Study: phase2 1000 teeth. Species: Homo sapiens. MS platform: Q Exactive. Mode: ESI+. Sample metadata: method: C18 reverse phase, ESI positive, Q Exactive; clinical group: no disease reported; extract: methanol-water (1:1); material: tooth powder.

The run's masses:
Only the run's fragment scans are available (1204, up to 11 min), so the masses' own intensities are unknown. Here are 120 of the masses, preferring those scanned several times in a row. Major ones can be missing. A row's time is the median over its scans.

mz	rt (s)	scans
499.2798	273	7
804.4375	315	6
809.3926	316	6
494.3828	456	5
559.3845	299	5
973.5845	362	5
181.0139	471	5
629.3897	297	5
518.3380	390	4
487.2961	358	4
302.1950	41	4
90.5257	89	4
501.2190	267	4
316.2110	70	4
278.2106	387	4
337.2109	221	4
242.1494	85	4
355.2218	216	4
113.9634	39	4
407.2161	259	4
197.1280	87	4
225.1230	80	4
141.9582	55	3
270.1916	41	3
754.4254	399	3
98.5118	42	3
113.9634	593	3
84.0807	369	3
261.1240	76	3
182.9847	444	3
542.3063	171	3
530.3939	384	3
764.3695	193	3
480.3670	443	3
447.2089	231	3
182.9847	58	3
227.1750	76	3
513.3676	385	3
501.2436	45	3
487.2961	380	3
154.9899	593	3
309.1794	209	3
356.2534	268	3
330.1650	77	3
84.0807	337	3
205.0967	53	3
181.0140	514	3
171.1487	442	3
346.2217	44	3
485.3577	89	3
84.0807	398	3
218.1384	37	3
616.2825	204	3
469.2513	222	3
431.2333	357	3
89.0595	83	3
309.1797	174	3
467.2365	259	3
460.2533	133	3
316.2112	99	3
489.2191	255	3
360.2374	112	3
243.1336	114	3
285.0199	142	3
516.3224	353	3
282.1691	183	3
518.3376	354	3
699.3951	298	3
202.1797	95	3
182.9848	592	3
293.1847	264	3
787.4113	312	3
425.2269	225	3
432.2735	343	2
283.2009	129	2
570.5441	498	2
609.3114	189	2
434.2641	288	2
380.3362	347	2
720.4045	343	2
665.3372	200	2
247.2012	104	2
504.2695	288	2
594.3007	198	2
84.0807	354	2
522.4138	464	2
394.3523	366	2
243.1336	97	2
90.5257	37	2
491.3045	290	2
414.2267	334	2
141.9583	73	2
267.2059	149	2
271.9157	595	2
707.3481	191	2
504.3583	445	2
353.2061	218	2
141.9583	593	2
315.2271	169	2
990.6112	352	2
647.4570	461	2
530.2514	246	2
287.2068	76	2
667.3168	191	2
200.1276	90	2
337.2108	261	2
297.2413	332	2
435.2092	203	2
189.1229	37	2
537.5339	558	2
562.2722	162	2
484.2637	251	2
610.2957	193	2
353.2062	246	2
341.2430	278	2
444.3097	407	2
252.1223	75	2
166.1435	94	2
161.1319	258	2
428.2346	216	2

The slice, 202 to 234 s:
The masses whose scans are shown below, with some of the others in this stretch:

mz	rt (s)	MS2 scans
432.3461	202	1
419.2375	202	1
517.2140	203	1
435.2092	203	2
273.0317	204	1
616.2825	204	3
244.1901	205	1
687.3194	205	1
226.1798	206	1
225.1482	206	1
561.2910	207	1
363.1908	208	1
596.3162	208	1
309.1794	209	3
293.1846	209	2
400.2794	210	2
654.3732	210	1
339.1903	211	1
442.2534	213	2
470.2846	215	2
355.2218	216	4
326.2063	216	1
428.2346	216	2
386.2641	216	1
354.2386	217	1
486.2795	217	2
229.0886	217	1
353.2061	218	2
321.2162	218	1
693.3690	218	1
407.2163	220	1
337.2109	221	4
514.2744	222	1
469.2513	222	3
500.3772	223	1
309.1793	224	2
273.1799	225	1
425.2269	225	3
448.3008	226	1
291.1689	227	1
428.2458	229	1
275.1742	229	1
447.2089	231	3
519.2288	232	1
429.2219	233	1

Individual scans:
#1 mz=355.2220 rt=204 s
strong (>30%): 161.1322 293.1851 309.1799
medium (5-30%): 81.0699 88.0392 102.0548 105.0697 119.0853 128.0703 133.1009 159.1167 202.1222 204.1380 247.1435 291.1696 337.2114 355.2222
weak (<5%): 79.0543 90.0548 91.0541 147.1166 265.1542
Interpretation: Composition C18H31N2O5+; not identified further. Estimated probability 0.93.
Peaks:
  m/z 355.2222 C18H31N2O5+ (precursor)
  m/z 337.2114 C18H29N2O4+
  m/z 309.1799 C16H25N2O4+
  m/z 293.1851 C16H25N2O3+
  m/z 291.1696 C16H23N2O3+
  m/z 265.1542 C14H21N2O3+
  m/z 204.1380 C13H18NO+
  m/z 161.1322 C12H17+
  m/z 159.1167 C12H15+
  m/z 147.1166 C11H15+
  m/z 133.1009 C10H13+
  m/z 128.0703 C6H10NO2+
  m/z 119.0853 C9H11+
  m/z 105.0697 C8H9+
  m/z 102.0548 C4H8NO2+
  m/z 88.0392 C3H6NO2+
  m/z 81.0699 C6H9+

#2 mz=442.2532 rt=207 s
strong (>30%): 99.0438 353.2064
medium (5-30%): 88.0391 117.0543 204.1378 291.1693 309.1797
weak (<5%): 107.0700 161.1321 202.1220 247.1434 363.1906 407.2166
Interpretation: Ion C21H36N3O7+, likely [M+NH4]+ of C21H32N2O7; structure open. Estimated probability 0.97. Likely class: Carboxylic acids and derivatives.
Peaks:
  m/z 353.2064 C18H29N2O5+
  m/z 309.1797 C16H25N2O4+
  m/z 291.1693 C16H23N2O3+
  m/z 204.1378 C13H18NO+
  m/z 117.0543 C5H9O3+
  m/z 99.0438 C5H7O2+
  m/z 88.0391 C3H6NO2+

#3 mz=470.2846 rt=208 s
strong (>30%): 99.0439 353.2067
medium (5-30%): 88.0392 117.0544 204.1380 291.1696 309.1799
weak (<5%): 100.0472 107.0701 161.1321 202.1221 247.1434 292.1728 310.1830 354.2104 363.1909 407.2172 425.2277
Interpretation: Ion C23H40N3O7+, likely [M+NH4]+ of C23H36N2O7; structure open. Estimated probability 0.96. Likely class: Carboxylic acids and derivatives.
Peaks:
  m/z 353.2067 C18H29N2O5+
  m/z 309.1799 C16H25N2O4+
  m/z 291.1696 C16H23N2O3+
  m/z 204.1380 C13H18NO+
  m/z 117.0544 C5H9O3+
  m/z 99.0439 C5H7O2+
  m/z 88.0392 C3H6NO2+

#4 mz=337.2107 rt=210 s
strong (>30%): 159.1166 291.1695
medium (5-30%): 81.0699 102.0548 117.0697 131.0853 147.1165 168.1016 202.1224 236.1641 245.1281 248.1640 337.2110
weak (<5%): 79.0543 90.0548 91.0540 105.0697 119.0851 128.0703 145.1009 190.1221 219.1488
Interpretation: Ion C18H29N2O4+, likely [M+H]+ of C18H28N2O4; structure open. Estimated probability 0.84.
Peaks:
  m/z 337.2110 C18H29N2O4+ (precursor)
  m/z 291.1695 C16H23N2O3+
  m/z 248.1640 C15H22NO2+
  m/z 236.1641 C14H22NO2+
  m/z 202.1224 C13H16NO+
  m/z 168.1016 C9H14NO2+
  m/z 159.1166 C12H15+
  m/z 147.1165 C11H15+
  m/z 131.0853 C10H11+
  m/z 128.0703 C6H10NO2+
  m/z 117.0697 C9H9+
  m/z 102.0548 C4H8NO2+
  m/z 81.0699 C6H9+

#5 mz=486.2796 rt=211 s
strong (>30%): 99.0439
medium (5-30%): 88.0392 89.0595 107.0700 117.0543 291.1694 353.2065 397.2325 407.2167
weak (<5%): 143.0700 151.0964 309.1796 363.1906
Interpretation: Ion C23H40N3O8+, likely [M+NH4]+ of C23H36N2O8; structure open. Estimated probability 0.98.
Peaks:
  m/z 407.2167 C21H31N2O6+
  m/z 397.2325 C20H33N2O6+
  m/z 353.2065 C18H29N2O5+
  m/z 291.1694 C16H23N2O3+
  m/z 117.0543 C5H9O3+
  m/z 107.0700 C4H11O3+
  m/z 99.0439 C5H7O2+
  m/z 89.0595 C4H9O2+
  m/z 88.0392 C3H6NO2+

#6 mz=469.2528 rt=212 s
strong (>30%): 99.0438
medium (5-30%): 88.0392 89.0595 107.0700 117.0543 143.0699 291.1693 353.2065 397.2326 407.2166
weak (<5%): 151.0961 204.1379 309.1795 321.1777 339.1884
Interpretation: Elutes with scan 5, and the two masses fit one molecule, C23H36N2O8, as [M+NH4]+ there and [M+H]+ here. So this ion is probably C23H37N2O8+.
Peaks:
  m/z 407.2166 C21H31N2O6+
  m/z 397.2326 C20H33N2O6+
  m/z 353.2065 C18H29N2O5+
  m/z 291.1693 C16H23N2O3+
  m/z 143.0699 C7H11O3+
  m/z 117.0543 C5H9O3+
  m/z 107.0700 C4H11O3+
  m/z 99.0438 C5H7O2+
  m/z 89.0595 C4H9O2+
  m/z 88.0392 C3H6NO2+

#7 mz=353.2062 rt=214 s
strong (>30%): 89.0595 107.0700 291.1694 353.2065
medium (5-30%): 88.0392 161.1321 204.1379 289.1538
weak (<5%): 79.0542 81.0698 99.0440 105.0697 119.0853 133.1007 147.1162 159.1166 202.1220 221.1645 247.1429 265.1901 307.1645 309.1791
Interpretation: Composition C18H29N2O5+; not identified further. Estimated probability 0.99.
Peaks:
  m/z 353.2065 C18H29N2O5+ (precursor)
  m/z 291.1694 C16H23N2O3+
  m/z 289.1538 C16H21N2O3+
  m/z 204.1379 C13H18NO+
  m/z 202.1220 C13H16NO+
  m/z 161.1321 C12H17+
  m/z 159.1166 C12H15+
  m/z 107.0700 C4H11O3+
  m/z 88.0392 C3H6NO2+

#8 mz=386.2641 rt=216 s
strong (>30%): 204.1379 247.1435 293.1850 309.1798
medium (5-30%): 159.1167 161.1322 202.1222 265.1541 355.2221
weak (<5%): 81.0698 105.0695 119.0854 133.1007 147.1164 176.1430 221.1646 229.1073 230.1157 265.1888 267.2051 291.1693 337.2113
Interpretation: Ion formula probably C19H36N3O5+. Estimated probability 0.63.
Peaks:
  m/z 355.2221 C18H31N2O5+
  m/z 309.1798 C16H25N2O4+
  m/z 293.1850 C16H25N2O3+
  m/z 291.1693 C16H23N2O3+
  m/z 204.1379 C13H18NO+
  m/z 202.1222 C13H16NO+
  m/z 161.1322 C12H17+
  m/z 159.1167 C12H15+
  m/z 147.1164 C11H15+

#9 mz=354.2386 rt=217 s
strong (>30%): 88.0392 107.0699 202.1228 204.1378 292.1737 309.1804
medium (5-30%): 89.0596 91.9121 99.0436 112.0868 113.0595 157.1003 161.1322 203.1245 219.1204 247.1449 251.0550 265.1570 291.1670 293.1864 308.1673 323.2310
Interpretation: Comes out with scan 4, and the two masses fit one molecule, C18H28N2O4, as [M+H]+ there and [M+NH4]+ here. Without that clue: Mass differences fit C2H7N to 309.1804. Low-mass fragments fit 161.1322 C12H17+, 157.1003 C12H13+, 113.0595 C6H9O2+, 112.0868 C5H10N3+, 107.0699 C4H11O3+, 89.0596 C4H9O2+, 88.0392 C3H6NO2+. Commonly read as 89.0596 (polyethylene glycol unit), though other structures fit. No confident formula. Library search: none.

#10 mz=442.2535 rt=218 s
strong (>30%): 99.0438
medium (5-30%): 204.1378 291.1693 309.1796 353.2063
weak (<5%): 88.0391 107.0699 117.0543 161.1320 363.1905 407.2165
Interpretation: Ion C21H36N3O7+, likely [M+NH4]+ of C21H32N2O7; structure open. Estimated probability 0.97. Likely class: Carboxylic acids and derivatives.
Peaks:
  m/z 353.2063 C18H29N2O5+
  m/z 309.1796 C16H25N2O4+
  m/z 291.1693 C16H23N2O3+
  m/z 204.1378 C13H18NO+
  m/z 117.0543 C5H9O3+
  m/z 99.0438 C5H7O2+

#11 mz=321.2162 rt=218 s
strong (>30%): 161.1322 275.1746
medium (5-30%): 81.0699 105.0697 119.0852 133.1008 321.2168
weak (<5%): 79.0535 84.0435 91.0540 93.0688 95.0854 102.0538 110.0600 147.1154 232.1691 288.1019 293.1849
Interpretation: Ion C18H29N2O3+, likely [M+H]+ of C18H28N2O3; structure open. Estimated probability 0.79.
Peaks:
  m/z 321.2168 C18H29N2O3+ (precursor)
  m/z 275.1746 C16H23N2O2+
  m/z 161.1322 C12H17+
  m/z 133.1008 C10H13+
  m/z 119.0852 C9H11+
  m/z 105.0697 C8H9+
  m/z 81.0699 C6H9+
Possible structures for C18H28N2O3 [M+H]+ (probability):
  CCOC(=O)C1CCCCC12N1CC3(C)CN2CC(C)(C1)C3=O (13%)
  other (87%)

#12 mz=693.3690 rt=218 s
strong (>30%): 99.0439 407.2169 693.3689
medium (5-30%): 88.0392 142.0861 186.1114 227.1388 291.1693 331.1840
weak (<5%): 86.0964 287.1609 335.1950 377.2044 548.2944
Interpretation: Low-mass fragments fit 142.0861 C7H12NO2+, 99.0439 C5H7O2+, 88.0392 C3H6NO2+. No confident formula. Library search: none.

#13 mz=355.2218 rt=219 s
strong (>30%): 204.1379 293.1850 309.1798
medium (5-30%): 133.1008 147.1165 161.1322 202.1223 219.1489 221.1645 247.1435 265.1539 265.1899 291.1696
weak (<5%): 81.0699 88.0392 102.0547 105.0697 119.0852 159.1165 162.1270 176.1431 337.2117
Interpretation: Composition C18H31N2O5+; not identified further. Estimated probability 0.93.
Peaks:
  m/z 309.1798 C16H25N2O4+
  m/z 293.1850 C16H25N2O3+
  m/z 291.1696 C16H23N2O3+
  m/z 265.1899 C15H25N2O2+
  m/z 265.1539 C14H21N2O3+
  m/z 221.1645 C13H21N2O+
  m/z 219.1489 C13H19N2O+
  m/z 204.1379 C13H18NO+
  m/z 161.1322 C12H17+
  m/z 147.1165 C11H15+
  m/z 133.1008 C10H13+
  m/z 88.0392 C3H6NO2+

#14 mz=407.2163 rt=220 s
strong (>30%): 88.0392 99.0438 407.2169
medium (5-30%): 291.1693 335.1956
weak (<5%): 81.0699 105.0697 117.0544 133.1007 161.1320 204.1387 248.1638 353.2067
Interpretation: Ion C21H31N2O6+, likely [M+H]+ of C21H30N2O6; structure open. Estimated probability 0.96.
Peaks:
  m/z 407.2169 C21H31N2O6+ (precursor)
  m/z 335.1956 C18H27N2O4+
  m/z 291.1693 C16H23N2O3+
  m/z 248.1638 C15H22NO2+
  m/z 117.0544 C5H9O3+
  m/z 99.0438 C5H7O2+
  m/z 88.0392 C3H6NO2+

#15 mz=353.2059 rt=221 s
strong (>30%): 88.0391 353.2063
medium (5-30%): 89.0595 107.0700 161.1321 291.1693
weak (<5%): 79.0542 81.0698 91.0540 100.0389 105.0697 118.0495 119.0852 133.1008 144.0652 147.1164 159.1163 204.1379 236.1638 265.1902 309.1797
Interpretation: Composition C18H29N2O5+; not identified further. Estimated probability 0.99.
Peaks:
  m/z 353.2063 C18H29N2O5+ (precursor)
  m/z 309.1797 C16H25N2O4+
  m/z 291.1693 C16H23N2O3+
  m/z 204.1379 C13H18NO+
  m/z 161.1321 C12H17+
  m/z 133.1008 C10H13+
  m/z 119.0852 C9H11+
  m/z 107.0700 C4H11O3+
  m/z 88.0391 C3H6NO2+

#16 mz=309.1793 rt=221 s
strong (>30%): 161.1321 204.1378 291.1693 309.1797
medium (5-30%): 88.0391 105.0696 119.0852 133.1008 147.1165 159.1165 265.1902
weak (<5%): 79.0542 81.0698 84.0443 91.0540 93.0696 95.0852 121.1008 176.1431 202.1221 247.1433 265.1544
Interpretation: Ion formula probably C16H25N2O4+. May be an in-source fragment. Estimated probability 0.86.
Peaks:
  m/z 309.1797 C16H25N2O4+ (precursor)
  m/z 291.1693 C16H23N2O3+
  m/z 265.1902 C15H25N2O2+
  m/z 204.1378 C13H18NO+
  m/z 161.1321 C12H17+
  m/z 159.1165 C12H15+
  m/z 147.1165 C11H15+
  m/z 133.1008 C10H13+
  m/z 119.0852 C9H11+
  m/z 105.0696 C8H9+
  m/z 91.0540 C7H7+
  m/z 88.0391 C3H6NO2+
  m/z 81.0698 C6H9+

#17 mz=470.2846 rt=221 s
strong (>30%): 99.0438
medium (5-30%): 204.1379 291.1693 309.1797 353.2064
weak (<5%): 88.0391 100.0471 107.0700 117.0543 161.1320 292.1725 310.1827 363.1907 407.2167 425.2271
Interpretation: Ion C23H40N3O7+, likely [M+NH4]+ of C23H36N2O7; structure open. Estimated probability 0.96. Likely class: Carboxylic acids and derivatives.
Peaks:
  m/z 353.2064 C18H29N2O5+
  m/z 309.1797 C16H25N2O4+
  m/z 291.1693 C16H23N2O3+
  m/z 204.1379 C13H18NO+
  m/z 99.0438 C5H7O2+

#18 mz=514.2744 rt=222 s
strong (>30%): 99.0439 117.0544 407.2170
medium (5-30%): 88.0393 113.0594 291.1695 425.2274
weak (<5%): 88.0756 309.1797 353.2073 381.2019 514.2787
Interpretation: Ion formula probably C24H40N3O9+. Estimated probability 0.63.
Peaks:
  m/z 514.2787 C24H40N3O9+ (precursor)
  m/z 425.2274 C21H33N2O7+
  m/z 407.2170 C21H31N2O6+
  m/z 309.1797 C16H25N2O4+
  m/z 291.1695 C16H23N2O3+
  m/z 117.0544 C5H9O3+
  m/z 113.0594 C6H9O2+
  m/z 99.0439 C5H7O2+
  m/z 88.0393 C3H6NO2+
Possible structures for C24H39N3O9 [M+H]+ (probability):
  O=C(CCOCCOCCOCCOCCNC(=O)OC1CCC=CCCC1)NN1C(=O)CCC1=O (42%)
  other (58%)

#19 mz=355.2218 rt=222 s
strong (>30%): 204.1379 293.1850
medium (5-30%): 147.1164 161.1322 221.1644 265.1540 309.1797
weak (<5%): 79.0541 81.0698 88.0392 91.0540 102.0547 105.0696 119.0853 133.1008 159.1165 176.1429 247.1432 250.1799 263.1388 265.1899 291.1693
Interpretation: Ion C18H31N2O5+, likely [M+H]+ of C18H30N2O5; structure open. Estimated probability 0.91.
Peaks:
  m/z 309.1797 C16H25N2O4+
  m/z 293.1850 C16H25N2O3+
  m/z 265.1540 C14H21N2O3+
  m/z 221.1644 C13H21N2O+
  m/z 204.1379 C13H18NO+
  m/z 161.1322 C12H17+
  m/z 147.1164 C11H15+
  m/z 133.1008 C10H13+

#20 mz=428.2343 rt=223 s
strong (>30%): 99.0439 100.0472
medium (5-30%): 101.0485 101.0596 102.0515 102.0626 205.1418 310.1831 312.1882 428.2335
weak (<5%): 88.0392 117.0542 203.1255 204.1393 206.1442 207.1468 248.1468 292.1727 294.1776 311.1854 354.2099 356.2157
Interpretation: Low-mass fragments fit 101.0596 C5H9O2+, 99.0439 C5H7O2+. No confident formula. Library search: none.

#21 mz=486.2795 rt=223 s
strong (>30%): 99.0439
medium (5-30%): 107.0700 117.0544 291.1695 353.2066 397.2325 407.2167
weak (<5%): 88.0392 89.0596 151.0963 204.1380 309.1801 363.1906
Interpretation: Ion C23H40N3O8+, likely [M+NH4]+ of C23H36N2O8; structure open. Estimated probability 0.98.
Peaks:
  m/z 407.2167 C21H31N2O6+
  m/z 397.2325 C20H33N2O6+
  m/z 353.2066 C18H29N2O5+
  m/z 309.1801 C16H25N2O4+
  m/z 291.1695 C16H23N2O3+
  m/z 117.0544 C5H9O3+
  m/z 107.0700 C4H11O3+
  m/z 99.0439 C5H7O2+
  m/z 89.0596 C4H9O2+
  m/z 88.0392 C3H6NO2+

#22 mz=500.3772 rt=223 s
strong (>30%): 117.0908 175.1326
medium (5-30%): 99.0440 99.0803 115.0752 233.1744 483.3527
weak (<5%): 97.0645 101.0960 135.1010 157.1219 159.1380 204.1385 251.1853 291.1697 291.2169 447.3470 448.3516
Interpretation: Likely PPG (8), CC(O)COC(C)COC(C)COC(C)COC(C)COC(C)COC(C)COC(C)CO (C24H50O9, [M+NH4]+). Estimated probability 0.77.
Peaks:
  m/z 483.3527 C24H51O9+
  m/z 233.1744 C12H25O4+
  m/z 175.1326 C9H19O3+
  m/z 117.0908 C6H13O2+
  m/z 115.0752 C6H11O2+
  m/z 99.0803 C6H11O+
  m/z 99.0440 C5H7O2+
Possible structures for C24H50O9 [M+NH4]+ (probability):
  PPG (8), CC(O)COC(C)COC(C)COC(C)COC(C)COC(C)COC(C)COC(C)CO (77%)
  OCCCOCCCOCCCOCCCOCCCOCCCOCCCOCCCO (5%)
  CC(O)COC(C)COC(C)COC(C)COCC(C)OCC(C)OCC(C)OCC(C)O (4%)
  other (14%)

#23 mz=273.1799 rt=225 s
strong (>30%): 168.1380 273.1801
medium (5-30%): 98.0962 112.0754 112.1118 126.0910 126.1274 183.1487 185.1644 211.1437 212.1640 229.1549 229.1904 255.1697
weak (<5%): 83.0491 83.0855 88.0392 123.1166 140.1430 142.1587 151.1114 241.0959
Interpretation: Ion C13H25N2O4+, likely [M+H]+ of C13H24N2O4; structure open. Estimated probability 0.98.
Peaks:
  m/z 273.1801 C13H25N2O4+ (precursor)
  m/z 255.1697 C13H23N2O3+
  m/z 229.1904 C12H25N2O2+
  m/z 229.1549 C11H21N2O3+
  m/z 212.1640 C12H22NO2+
  m/z 211.1437 C11H19N2O2+
  m/z 185.1644 C10H21N2O+
  m/z 183.1487 C10H19N2O+
  m/z 168.1380 C10H18NO+
  m/z 151.1114 C10H15O+
  m/z 140.1430 C9H18N+
  m/z 126.1274 C8H16N+
  m/z 126.0910 C7H12NO+
  m/z 112.1118 C7H14N+
  m/z 112.0754 C6H10NO+
  m/z 98.0962 C6H12N+

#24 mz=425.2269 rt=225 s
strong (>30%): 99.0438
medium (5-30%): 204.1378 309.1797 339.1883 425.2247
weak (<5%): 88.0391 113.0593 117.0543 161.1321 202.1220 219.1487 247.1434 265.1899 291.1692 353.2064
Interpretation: Ranked ion formulas (unconfirmed): C21H33N2O7+ 0.64. Under C21H33N2O7+: assigned product ions: 309.1797 C16H25N2O4+, 204.1378 C13H18NO+, 99.0438 C5H7O2+. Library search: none.

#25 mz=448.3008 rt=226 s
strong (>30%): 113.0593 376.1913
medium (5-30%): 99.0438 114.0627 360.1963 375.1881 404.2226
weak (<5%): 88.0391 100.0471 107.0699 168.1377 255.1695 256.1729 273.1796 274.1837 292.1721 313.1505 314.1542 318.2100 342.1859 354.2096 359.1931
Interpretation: Low-mass fragments fit 113.0593 C6H9O2+, 99.0438 C5H7O2+. No confident formula. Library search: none.

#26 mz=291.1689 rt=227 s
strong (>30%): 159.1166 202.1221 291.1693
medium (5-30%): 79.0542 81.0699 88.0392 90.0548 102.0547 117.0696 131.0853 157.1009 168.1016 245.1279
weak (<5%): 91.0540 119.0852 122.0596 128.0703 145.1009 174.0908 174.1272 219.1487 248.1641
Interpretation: Ion formula probably C16H23N2O3+. Estimated probability 0.76.
Peaks:
  m/z 291.1693 C16H23N2O3+ (precursor)
  m/z 248.1641 C15H22NO2+
  m/z 245.1279 C14H17N2O2+
  m/z 219.1487 C13H19N2O+
  m/z 202.1221 C13H16NO+
  m/z 174.1272 C12H16N+
  m/z 174.0908 C11H12NO+
  m/z 168.1016 C9H14NO2+
  m/z 159.1166 C12H15+
  m/z 157.1009 C12H13+
  m/z 145.1009 C11H13+
  m/z 131.0853 C10H11+
  m/z 128.0703 C6H10NO2+
  m/z 122.0596 C7H8NO+
  m/z 119.0852 C9H11+
  m/z 117.0696 C9H9+
  m/z 102.0547 C4H8NO2+
  m/z 91.0540 C7H7+
  m/z 90.0548 C3H8NO2+
  m/z 88.0392 C3H6NO2+
  m/z 81.0699 C6H9+
  m/z 79.0542 C6H7+

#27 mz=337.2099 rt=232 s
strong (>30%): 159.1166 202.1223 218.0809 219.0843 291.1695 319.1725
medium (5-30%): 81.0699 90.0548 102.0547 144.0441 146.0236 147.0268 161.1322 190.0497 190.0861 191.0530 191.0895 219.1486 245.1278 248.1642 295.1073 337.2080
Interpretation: Ion formula probably C18H29N2O4+. A better scan would help confirm this. Estimated probability 0.74.
Peaks:
  m/z 337.2080 C18H29N2O4+ (precursor)
  m/z 291.1695 C16H23N2O3+
  m/z 248.1642 C15H22NO2+
  m/z 219.1486 C13H19N2O+
  m/z 202.1223 C13H16NO+
  m/z 190.0861 C11H12NO2+
  m/z 161.1322 C12H17+
  m/z 159.1166 C12H15+
  m/z 144.0441 C9H6NO+
  m/z 102.0547 C4H8NO2+
  m/z 90.0548 C3H8NO2+
  m/z 81.0699 C6H9+

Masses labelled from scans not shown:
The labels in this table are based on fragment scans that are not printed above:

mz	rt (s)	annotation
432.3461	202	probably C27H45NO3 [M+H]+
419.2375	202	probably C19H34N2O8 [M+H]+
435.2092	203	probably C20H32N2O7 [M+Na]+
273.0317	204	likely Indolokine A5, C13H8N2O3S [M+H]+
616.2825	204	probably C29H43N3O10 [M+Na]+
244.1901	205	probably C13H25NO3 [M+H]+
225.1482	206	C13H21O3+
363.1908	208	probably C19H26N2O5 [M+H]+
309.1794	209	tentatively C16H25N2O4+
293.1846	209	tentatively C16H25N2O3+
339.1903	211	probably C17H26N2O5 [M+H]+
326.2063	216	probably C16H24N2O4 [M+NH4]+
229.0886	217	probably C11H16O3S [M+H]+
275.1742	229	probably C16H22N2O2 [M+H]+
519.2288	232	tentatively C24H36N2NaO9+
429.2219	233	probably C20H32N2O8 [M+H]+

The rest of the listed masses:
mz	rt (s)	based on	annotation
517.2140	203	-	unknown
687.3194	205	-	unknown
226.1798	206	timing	probably [M+H-H2O]+ of the molecule that gives 244.1901 (C13H25NO3)
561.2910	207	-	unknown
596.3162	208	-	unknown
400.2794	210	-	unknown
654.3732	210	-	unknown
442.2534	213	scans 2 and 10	probably C21H32N2O7 [M+NH4]+
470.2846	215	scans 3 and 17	probably C23H36N2O7 [M+NH4]+
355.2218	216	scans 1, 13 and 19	probably C18H30N2O5 [M+H]+
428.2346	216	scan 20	unknown
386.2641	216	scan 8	tentatively C19H36N3O5+
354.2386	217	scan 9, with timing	probably [M+NH4]+ of the molecule that gives 337.2109 (C18H28N2O4)
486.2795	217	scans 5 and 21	probably C23H36N2O8 [M+NH4]+
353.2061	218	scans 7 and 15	C18H29N2O5+
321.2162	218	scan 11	probably C18H28N2O3 [M+H]+
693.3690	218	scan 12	unknown
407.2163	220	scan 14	probably C21H30N2O6 [M+H]+
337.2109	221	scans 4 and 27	probably C18H28N2O4 [M+H]+
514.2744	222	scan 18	tentatively C24H40N3O9+
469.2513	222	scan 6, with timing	probably [M+H]+ of the molecule that gives 486.2795 (C23H36N2O8)
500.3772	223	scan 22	likely PPG (8), C24H50O9 [M+NH4]+, usually a lab contaminant
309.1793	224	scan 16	tentatively C16H25N2O4+
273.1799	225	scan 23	probably C13H24N2O4 [M+H]+
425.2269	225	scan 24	unknown
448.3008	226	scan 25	unknown
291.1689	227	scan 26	tentatively C16H23N2O3+
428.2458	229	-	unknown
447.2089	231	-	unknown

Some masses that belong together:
- At 205 s, 2 masses probably come from one molecule, C13H25NO3: 244.1901 [M+H]+ and 226.1798 [M+H-H2O]+.
- At 217 s, 2 masses probably come from one molecule, C23H36N2O8: 486.2795 [M+NH4]+ and 469.2513 [M+H]+.
- At 221 s, 2 masses probably come from one molecule, C18H28N2O4: 337.2109 [M+H]+ and 354.2386 [M+NH4]+.